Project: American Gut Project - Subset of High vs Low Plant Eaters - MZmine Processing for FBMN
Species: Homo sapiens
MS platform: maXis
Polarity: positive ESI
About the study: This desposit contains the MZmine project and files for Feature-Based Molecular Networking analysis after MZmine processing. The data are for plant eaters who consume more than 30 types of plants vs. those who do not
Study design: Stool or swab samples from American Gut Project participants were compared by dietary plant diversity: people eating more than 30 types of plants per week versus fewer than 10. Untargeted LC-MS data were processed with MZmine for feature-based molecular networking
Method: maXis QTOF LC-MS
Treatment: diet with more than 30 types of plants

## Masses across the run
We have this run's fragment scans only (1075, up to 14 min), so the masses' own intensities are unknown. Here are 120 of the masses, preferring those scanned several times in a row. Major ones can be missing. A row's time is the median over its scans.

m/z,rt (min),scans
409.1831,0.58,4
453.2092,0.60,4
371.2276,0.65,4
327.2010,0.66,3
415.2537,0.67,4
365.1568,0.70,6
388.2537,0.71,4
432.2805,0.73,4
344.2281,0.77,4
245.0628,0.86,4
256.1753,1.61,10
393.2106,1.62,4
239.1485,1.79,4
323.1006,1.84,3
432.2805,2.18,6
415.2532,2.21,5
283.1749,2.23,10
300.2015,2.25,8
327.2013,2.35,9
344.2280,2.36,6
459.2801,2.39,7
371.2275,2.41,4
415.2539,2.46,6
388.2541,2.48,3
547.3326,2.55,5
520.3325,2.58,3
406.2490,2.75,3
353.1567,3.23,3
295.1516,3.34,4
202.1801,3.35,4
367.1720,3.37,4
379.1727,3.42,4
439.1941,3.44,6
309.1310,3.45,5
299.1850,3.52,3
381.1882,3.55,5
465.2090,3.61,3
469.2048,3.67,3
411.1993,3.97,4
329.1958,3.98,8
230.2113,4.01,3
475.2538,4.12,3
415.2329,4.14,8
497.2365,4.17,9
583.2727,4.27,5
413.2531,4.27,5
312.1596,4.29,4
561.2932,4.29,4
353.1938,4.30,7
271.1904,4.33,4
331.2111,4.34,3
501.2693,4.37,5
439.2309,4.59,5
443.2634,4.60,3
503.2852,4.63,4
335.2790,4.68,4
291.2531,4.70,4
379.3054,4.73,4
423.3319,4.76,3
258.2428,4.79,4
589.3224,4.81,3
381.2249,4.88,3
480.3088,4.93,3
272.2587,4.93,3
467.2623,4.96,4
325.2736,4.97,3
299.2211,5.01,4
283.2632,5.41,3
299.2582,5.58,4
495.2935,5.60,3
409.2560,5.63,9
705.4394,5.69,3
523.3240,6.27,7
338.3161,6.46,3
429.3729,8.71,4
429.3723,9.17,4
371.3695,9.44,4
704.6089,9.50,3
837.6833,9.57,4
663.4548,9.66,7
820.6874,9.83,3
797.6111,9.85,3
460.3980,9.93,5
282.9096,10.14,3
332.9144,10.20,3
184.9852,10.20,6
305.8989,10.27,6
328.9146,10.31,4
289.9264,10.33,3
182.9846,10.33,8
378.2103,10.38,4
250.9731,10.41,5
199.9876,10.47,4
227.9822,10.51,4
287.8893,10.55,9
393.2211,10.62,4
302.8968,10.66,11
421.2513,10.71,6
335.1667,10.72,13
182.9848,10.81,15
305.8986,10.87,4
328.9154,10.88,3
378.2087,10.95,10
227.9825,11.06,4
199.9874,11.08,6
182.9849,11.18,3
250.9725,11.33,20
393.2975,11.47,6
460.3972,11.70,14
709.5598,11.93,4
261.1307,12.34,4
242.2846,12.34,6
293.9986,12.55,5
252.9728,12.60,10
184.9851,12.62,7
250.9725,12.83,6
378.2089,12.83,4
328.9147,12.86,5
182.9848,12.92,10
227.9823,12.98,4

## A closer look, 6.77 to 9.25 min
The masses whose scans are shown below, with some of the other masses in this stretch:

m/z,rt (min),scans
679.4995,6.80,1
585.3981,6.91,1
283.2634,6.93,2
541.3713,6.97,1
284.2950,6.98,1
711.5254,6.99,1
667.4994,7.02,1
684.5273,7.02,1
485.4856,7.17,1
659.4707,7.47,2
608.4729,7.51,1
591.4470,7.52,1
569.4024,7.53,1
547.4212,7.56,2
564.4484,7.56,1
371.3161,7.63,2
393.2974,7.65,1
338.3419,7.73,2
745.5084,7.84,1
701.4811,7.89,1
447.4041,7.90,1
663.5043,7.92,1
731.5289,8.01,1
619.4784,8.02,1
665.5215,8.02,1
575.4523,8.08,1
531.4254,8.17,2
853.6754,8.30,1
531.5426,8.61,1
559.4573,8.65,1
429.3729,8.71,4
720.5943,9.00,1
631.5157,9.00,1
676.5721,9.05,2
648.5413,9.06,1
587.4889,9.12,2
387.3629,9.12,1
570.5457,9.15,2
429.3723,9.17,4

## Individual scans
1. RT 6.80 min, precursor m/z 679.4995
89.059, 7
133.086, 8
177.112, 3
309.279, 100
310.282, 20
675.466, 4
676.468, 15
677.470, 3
[M+H]+ of C36H70O11; a weak lead is CCCCCCCCCCCC(=O)OCCOCCOCCOCCOCCOCCOCCOCCOC(=O)CCCCCCC or something close to it. A better scan would help confirm this. (p = 0.63)

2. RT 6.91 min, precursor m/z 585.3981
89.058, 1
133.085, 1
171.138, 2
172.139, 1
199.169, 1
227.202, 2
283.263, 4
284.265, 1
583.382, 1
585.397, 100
Peaks explained: 283.263 C18H35O2+, 199.169 C12H23O2+, 171.138 C10H19O2+, 133.085 C6H13O3+, 89.058 C4H9O2+. Best ion formula, uncertain: C30H58NaO9+. (p = 0.51).
Chance of each structure for C30H58O9 [M+Na]+: 34% CCCCCCCCCC(=O)OCCOCCOCCOCCOCCOCCOC(=O)CCCCCCC; 66% other

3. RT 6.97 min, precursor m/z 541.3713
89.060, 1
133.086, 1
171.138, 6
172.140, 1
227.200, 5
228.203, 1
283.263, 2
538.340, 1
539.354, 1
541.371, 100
Best ion formula, uncertain: C28H54NaO8+. A better scan would help confirm this. (p = 0.84)

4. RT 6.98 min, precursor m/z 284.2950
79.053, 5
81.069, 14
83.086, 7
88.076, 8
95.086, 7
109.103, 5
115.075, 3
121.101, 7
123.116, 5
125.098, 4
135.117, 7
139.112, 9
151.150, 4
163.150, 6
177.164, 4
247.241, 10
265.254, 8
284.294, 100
Best ion formula, uncertain: C18H38NO+.

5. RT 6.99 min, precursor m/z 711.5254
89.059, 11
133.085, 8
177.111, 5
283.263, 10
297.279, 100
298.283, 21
Fragments with one fitting formula: 133.085 C6H13O3+, 89.059 C4H9O2+.

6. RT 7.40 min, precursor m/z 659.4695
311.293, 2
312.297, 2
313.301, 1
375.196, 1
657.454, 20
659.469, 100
Assigned ions: 375.196 C16H32NaO8+, 311.293 C20H39O2+. Likely formula C34H68O10 ([M+Na]+, ion C34H68NaO10+).

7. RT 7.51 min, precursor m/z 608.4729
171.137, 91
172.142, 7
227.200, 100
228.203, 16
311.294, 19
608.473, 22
Fragment formulas: 311.294 C20H39O2+, 227.200 C14H27O2+, 171.137 C10H19O2+. [M+NH4]+ of C32H62O9; probably CCCCCCCCCCCC(=O)OCCOCCOCCOCCOCCOCCOC(=O)CCCCCCC or a near isomer. (p = 0.75) Likely class: Glycerolipids.

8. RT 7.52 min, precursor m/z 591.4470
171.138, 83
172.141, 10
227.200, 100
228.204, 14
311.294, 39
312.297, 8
Appears at about the same time as scan 7, and the two masses fit one molecule, C32H62O9, as [M+NH4]+ there and [M+H]+ here. Fragment formulas: 311.294 C20H39O2+, 227.200 C14H27O2+, 171.138 C10H19O2+. [M+H]+ of C32H62O9; probably CCCCCCCCCCCC(=O)OCCOCCOCCOCCOCCOCCOC(=O)CCCCCCC or a near isomer. (p = 0.72)

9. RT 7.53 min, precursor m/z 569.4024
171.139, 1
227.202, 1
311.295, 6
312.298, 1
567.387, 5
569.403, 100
The ion is C30H58NaO8+. Another ion of the same compound would help confirm this.

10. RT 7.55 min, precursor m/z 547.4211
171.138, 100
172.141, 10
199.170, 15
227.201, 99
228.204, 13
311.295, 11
Assigned ions: 227.201 C14H27O2+, 171.138 C10H19O2+. [M+H]+ of C30H58O8; a weak lead is CCCCCCCCCCCC(=O)OCCOCCOCCOCCOCCOC(=O)CCCCCCC or something close to it. (p = 0.70) Likely class: Glycerolipids.

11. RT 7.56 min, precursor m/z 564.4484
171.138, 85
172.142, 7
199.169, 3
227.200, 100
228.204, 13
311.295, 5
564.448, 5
Comes out with scan 10, and together they fit one molecule, C30H58O8, as [M+H]+ there and [M+NH4]+ here. [M+NH4]+ of C30H58O8; a weak lead is CCCCCCCCCCCC(=O)OCCOCCOCCOCCOCCOC(=O)CCCCCCC or something close to it. (p = 0.60)

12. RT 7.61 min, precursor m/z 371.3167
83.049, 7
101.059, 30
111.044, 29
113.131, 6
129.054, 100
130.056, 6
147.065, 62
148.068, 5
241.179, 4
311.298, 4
Level 3: C22H42O4 | [M+H]+ | Di(2-ethylhexyl) adipate or isomer | CCCCC(CC)COC(=O)CCCCC(=O)OCC(CC)CCCC. Belongs to Lipids and lipid-like molecules > Fatty Acyls.

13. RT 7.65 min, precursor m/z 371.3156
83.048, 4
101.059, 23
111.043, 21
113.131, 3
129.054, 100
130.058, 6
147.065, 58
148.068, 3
Peaks explained: 147.065 C6H11O4+, 129.054 C6H9O3+, 101.059 C5H9O2+. Putatively Di(2-ethylhexyl) adipate (C22H42O4, [M+H]+): CCCCC(CC)COC(=O)CCCCC(=O)OCC(CC)CCCC. (Lipids and lipid-like molecules > Fatty Acyls)

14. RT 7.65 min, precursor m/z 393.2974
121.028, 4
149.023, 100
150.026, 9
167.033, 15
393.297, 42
Comes out with scan 13, and together they fit one molecule, C22H42O4, as [M+H]+ there and [M+Na]+ here. So this ion is probably C22H42NaO4+.

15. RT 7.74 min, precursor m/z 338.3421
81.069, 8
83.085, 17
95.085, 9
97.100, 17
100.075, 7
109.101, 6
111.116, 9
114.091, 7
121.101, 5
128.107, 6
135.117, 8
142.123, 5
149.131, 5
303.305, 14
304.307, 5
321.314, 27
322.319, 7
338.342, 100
Fragment formulas: 321.314 C22H41O+, 97.100 C7H13+, 95.085 C7H11+, 83.085 C6H11+. FA 22:1 amide, C22H43NO, [M+H]+ (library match). Belongs to fatty acid amide.

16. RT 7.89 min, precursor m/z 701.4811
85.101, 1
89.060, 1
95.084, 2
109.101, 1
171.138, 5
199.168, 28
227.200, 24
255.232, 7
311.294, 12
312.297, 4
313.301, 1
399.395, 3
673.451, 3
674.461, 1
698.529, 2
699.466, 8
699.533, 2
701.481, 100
Ranked ion formulas (unconfirmed): C38H69O11+ 0.23. Fragments with one fitting formula: 109.101 C8H13+, 95.084 C7H11+.

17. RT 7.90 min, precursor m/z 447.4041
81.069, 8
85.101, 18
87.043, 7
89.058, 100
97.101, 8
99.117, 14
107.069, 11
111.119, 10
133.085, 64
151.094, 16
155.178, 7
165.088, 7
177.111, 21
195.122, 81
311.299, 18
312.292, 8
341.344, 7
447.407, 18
Peaks explained: 195.122 C8H19O5+, 107.069 C4H11O3+, 99.117 C7H15+, 97.101 C7H13+, 85.101 C6H13+, 81.069 C6H9+. [M+H]+ of C26H54O5; a weak lead is 2-[2-[2-(2-octadecoxyethoxy)ethoxy]ethoxy]ethanol, CCCCCCCCCCCCCCCCCCOCCOCCOCCOCCO or something close to it. (p = 0.66) Likely class: Organooxygen compounds.

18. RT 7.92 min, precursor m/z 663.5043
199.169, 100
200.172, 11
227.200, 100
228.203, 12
Best ion formula, uncertain: C36H71O10+. Another ion of the same compound would help confirm this. (p = 0.63)

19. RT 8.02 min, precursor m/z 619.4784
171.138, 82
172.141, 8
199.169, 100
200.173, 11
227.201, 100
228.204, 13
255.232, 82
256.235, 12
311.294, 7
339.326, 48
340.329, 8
Peaks explained: 339.326 C22H43O2+, 311.294 C20H39O2+, 255.232 C16H31O2+, 227.201 C14H27O2+, 199.169 C12H23O2+, 171.138 C10H19O2+. [M+H]+ of C34H66O9; probably CCCCCCCCCCCC(=O)OCCOCCOCCOCCOCCOCCOC(=O)CCCCCCCCC or a near isomer. (p = 0.75)

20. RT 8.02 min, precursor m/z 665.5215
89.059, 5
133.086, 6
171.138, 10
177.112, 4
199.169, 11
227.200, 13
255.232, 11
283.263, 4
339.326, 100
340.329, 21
Fragments: 255.232 C16H31O2+, 227.200 C14H27O2+, 199.169 C12H23O2+, 171.138 C10H19O2+. Best ion formula, uncertain: C36H73O10+.

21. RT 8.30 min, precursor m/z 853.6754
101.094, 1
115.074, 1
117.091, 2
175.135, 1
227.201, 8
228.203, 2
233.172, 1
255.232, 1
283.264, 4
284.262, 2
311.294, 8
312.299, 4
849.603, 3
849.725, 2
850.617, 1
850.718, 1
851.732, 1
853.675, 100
Fragments with one fitting formula: 117.091 C6H13O2+.

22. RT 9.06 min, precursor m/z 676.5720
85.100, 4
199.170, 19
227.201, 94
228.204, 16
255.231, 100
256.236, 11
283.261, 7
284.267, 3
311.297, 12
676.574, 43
Best ion formula, uncertain: C38H78NO8+. A better scan would help confirm this.

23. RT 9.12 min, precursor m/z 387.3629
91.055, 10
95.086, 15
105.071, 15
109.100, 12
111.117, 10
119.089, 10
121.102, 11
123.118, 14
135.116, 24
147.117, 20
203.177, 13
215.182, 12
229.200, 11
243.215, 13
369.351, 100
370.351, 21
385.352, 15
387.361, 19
Fragments: 369.351 C27H45+, 135.116 C10H15+, 109.100 C8H13+, 95.086 C7H11+. The ion is C27H47O+.

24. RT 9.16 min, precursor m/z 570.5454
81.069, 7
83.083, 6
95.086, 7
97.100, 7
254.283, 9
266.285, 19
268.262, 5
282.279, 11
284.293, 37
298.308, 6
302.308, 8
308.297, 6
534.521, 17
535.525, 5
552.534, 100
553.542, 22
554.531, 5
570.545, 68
A weak lead: Cer 35:0;O3, C35H71NO4, [M+H]+. (p = 0.51)

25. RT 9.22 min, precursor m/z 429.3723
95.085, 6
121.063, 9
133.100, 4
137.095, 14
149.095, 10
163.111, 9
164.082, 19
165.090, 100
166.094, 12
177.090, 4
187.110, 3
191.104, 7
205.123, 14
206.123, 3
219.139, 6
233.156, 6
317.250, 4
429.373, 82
Peaks explained: 165.090 C10H13O2+, 163.111 C11H15O+, 149.095 C10H13O+, 137.095 C9H13O+, 121.063 C8H9O+, 95.085 C7H11+. The ion is C29H49O2+. (p = 0.99)

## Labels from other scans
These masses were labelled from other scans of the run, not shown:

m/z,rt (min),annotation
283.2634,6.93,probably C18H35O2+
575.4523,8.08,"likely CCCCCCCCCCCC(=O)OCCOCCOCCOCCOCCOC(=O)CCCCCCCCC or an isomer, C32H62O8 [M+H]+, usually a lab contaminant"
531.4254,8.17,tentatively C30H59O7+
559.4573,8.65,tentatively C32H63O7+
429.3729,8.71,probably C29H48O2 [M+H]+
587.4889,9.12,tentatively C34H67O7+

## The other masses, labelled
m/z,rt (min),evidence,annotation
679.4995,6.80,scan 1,"tentatively CCCCCCCCCCCC(=O)OCCOCCOCCOCCOCCOCCOCCOCCOC(=O)CCCCCCC or an isomer, C36H70O11 [M+H]+, usually a lab contaminant"
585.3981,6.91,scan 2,tentatively C30H58NaO9+
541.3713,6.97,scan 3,tentatively C28H54NaO8+
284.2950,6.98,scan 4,tentatively C18H38NO+
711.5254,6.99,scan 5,unknown
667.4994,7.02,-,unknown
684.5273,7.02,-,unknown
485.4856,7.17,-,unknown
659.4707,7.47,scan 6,probably C34H68O10 [M+Na]+
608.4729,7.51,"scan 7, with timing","probably [M+NH4]+ of the molecule that gives 591.4470 (C32H62O9), usually a lab contaminant"
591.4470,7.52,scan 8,"likely CCCCCCCCCCCC(=O)OCCOCCOCCOCCOCCOCCOC(=O)CCCCCCC or an isomer, C32H62O9 [M+H]+, usually a lab contaminant"
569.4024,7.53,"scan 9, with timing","probably [M+Na]+ of the molecule that gives 547.4212 (tentatively CCCCCCCCCCCC(=O)OCCOCCOCCOCCOCCOC(=O)CCCCCCC or an isomer), usually a lab contaminant"
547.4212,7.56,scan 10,"tentatively CCCCCCCCCCCC(=O)OCCOCCOCCOCCOCCOC(=O)CCCCCCC or an isomer, C30H58O8 [M+H]+, usually a lab contaminant"
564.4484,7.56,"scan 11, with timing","probably [M+NH4]+ of the molecule that gives 547.4212 (tentatively CCCCCCCCCCCC(=O)OCCOCCOCCOCCOCCOC(=O)CCCCCCC or an isomer), usually a lab contaminant"
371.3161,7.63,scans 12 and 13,"putatively Di(2-ethylhexyl) adipate, C22H42O4 [M+H]+, usually a lab contaminant"
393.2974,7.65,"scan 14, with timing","probably [M+Na]+ of the molecule that gives 371.3161 (putatively Di(2-ethylhexyl) adipate), usually a lab contaminant"
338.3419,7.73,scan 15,"putatively FA 22:1 amide, C22H43NO [M+H]+, usually a lab contaminant"
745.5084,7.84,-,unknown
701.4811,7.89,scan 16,unknown
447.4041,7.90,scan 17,"tentatively 2-[2-[2-(2-octadecoxyethoxy)ethoxy]ethoxy]ethanol or an isomer, C26H54O5 [M+H]+, usually a lab contaminant"
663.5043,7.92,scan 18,tentatively C36H71O10+
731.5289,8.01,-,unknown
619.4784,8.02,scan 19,"likely CCCCCCCCCCCC(=O)OCCOCCOCCOCCOCCOCCOC(=O)CCCCCCCCC or an isomer, C34H66O9 [M+H]+, usually a lab contaminant"
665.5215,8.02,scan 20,tentatively C36H73O10+
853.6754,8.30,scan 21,unknown
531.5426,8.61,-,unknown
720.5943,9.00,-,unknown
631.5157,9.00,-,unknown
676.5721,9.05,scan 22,tentatively C38H78NO8+
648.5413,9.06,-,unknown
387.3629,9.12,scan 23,probably C27H47O+
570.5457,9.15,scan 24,"tentatively Cer 35:0;O3, C35H71NO4 [M+H]+"
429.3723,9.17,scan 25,C29H49O2+

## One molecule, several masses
- At 7.52 min, 2 masses probably come from one molecule, likely CCCCCCCCCCCC(=O)OCCOCCOCCOCCOCCOCCOC(=O)CCCCCCC or an isomer (C32H62O9), usually a lab contaminant: 591.4470 [M+H]+ and 608.4729 [M+NH4]+.
- At 7.56 min, 3 masses probably come from one molecule, tentatively CCCCCCCCCCCC(=O)OCCOCCOCCOCCOCCOC(=O)CCCCCCC or an isomer (C30H58O8), usually a lab contaminant: 547.4212 [M+H]+, 569.4024 [M+Na]+ and 564.4484 [M+NH4]+.
- At 7.63 min, 2 masses probably come from one molecule, putatively Di(2-ethylhexyl) adipate (C22H42O4), usually a lab contaminant: 371.3161 [M+H]+ and 393.2974 [M+Na]+.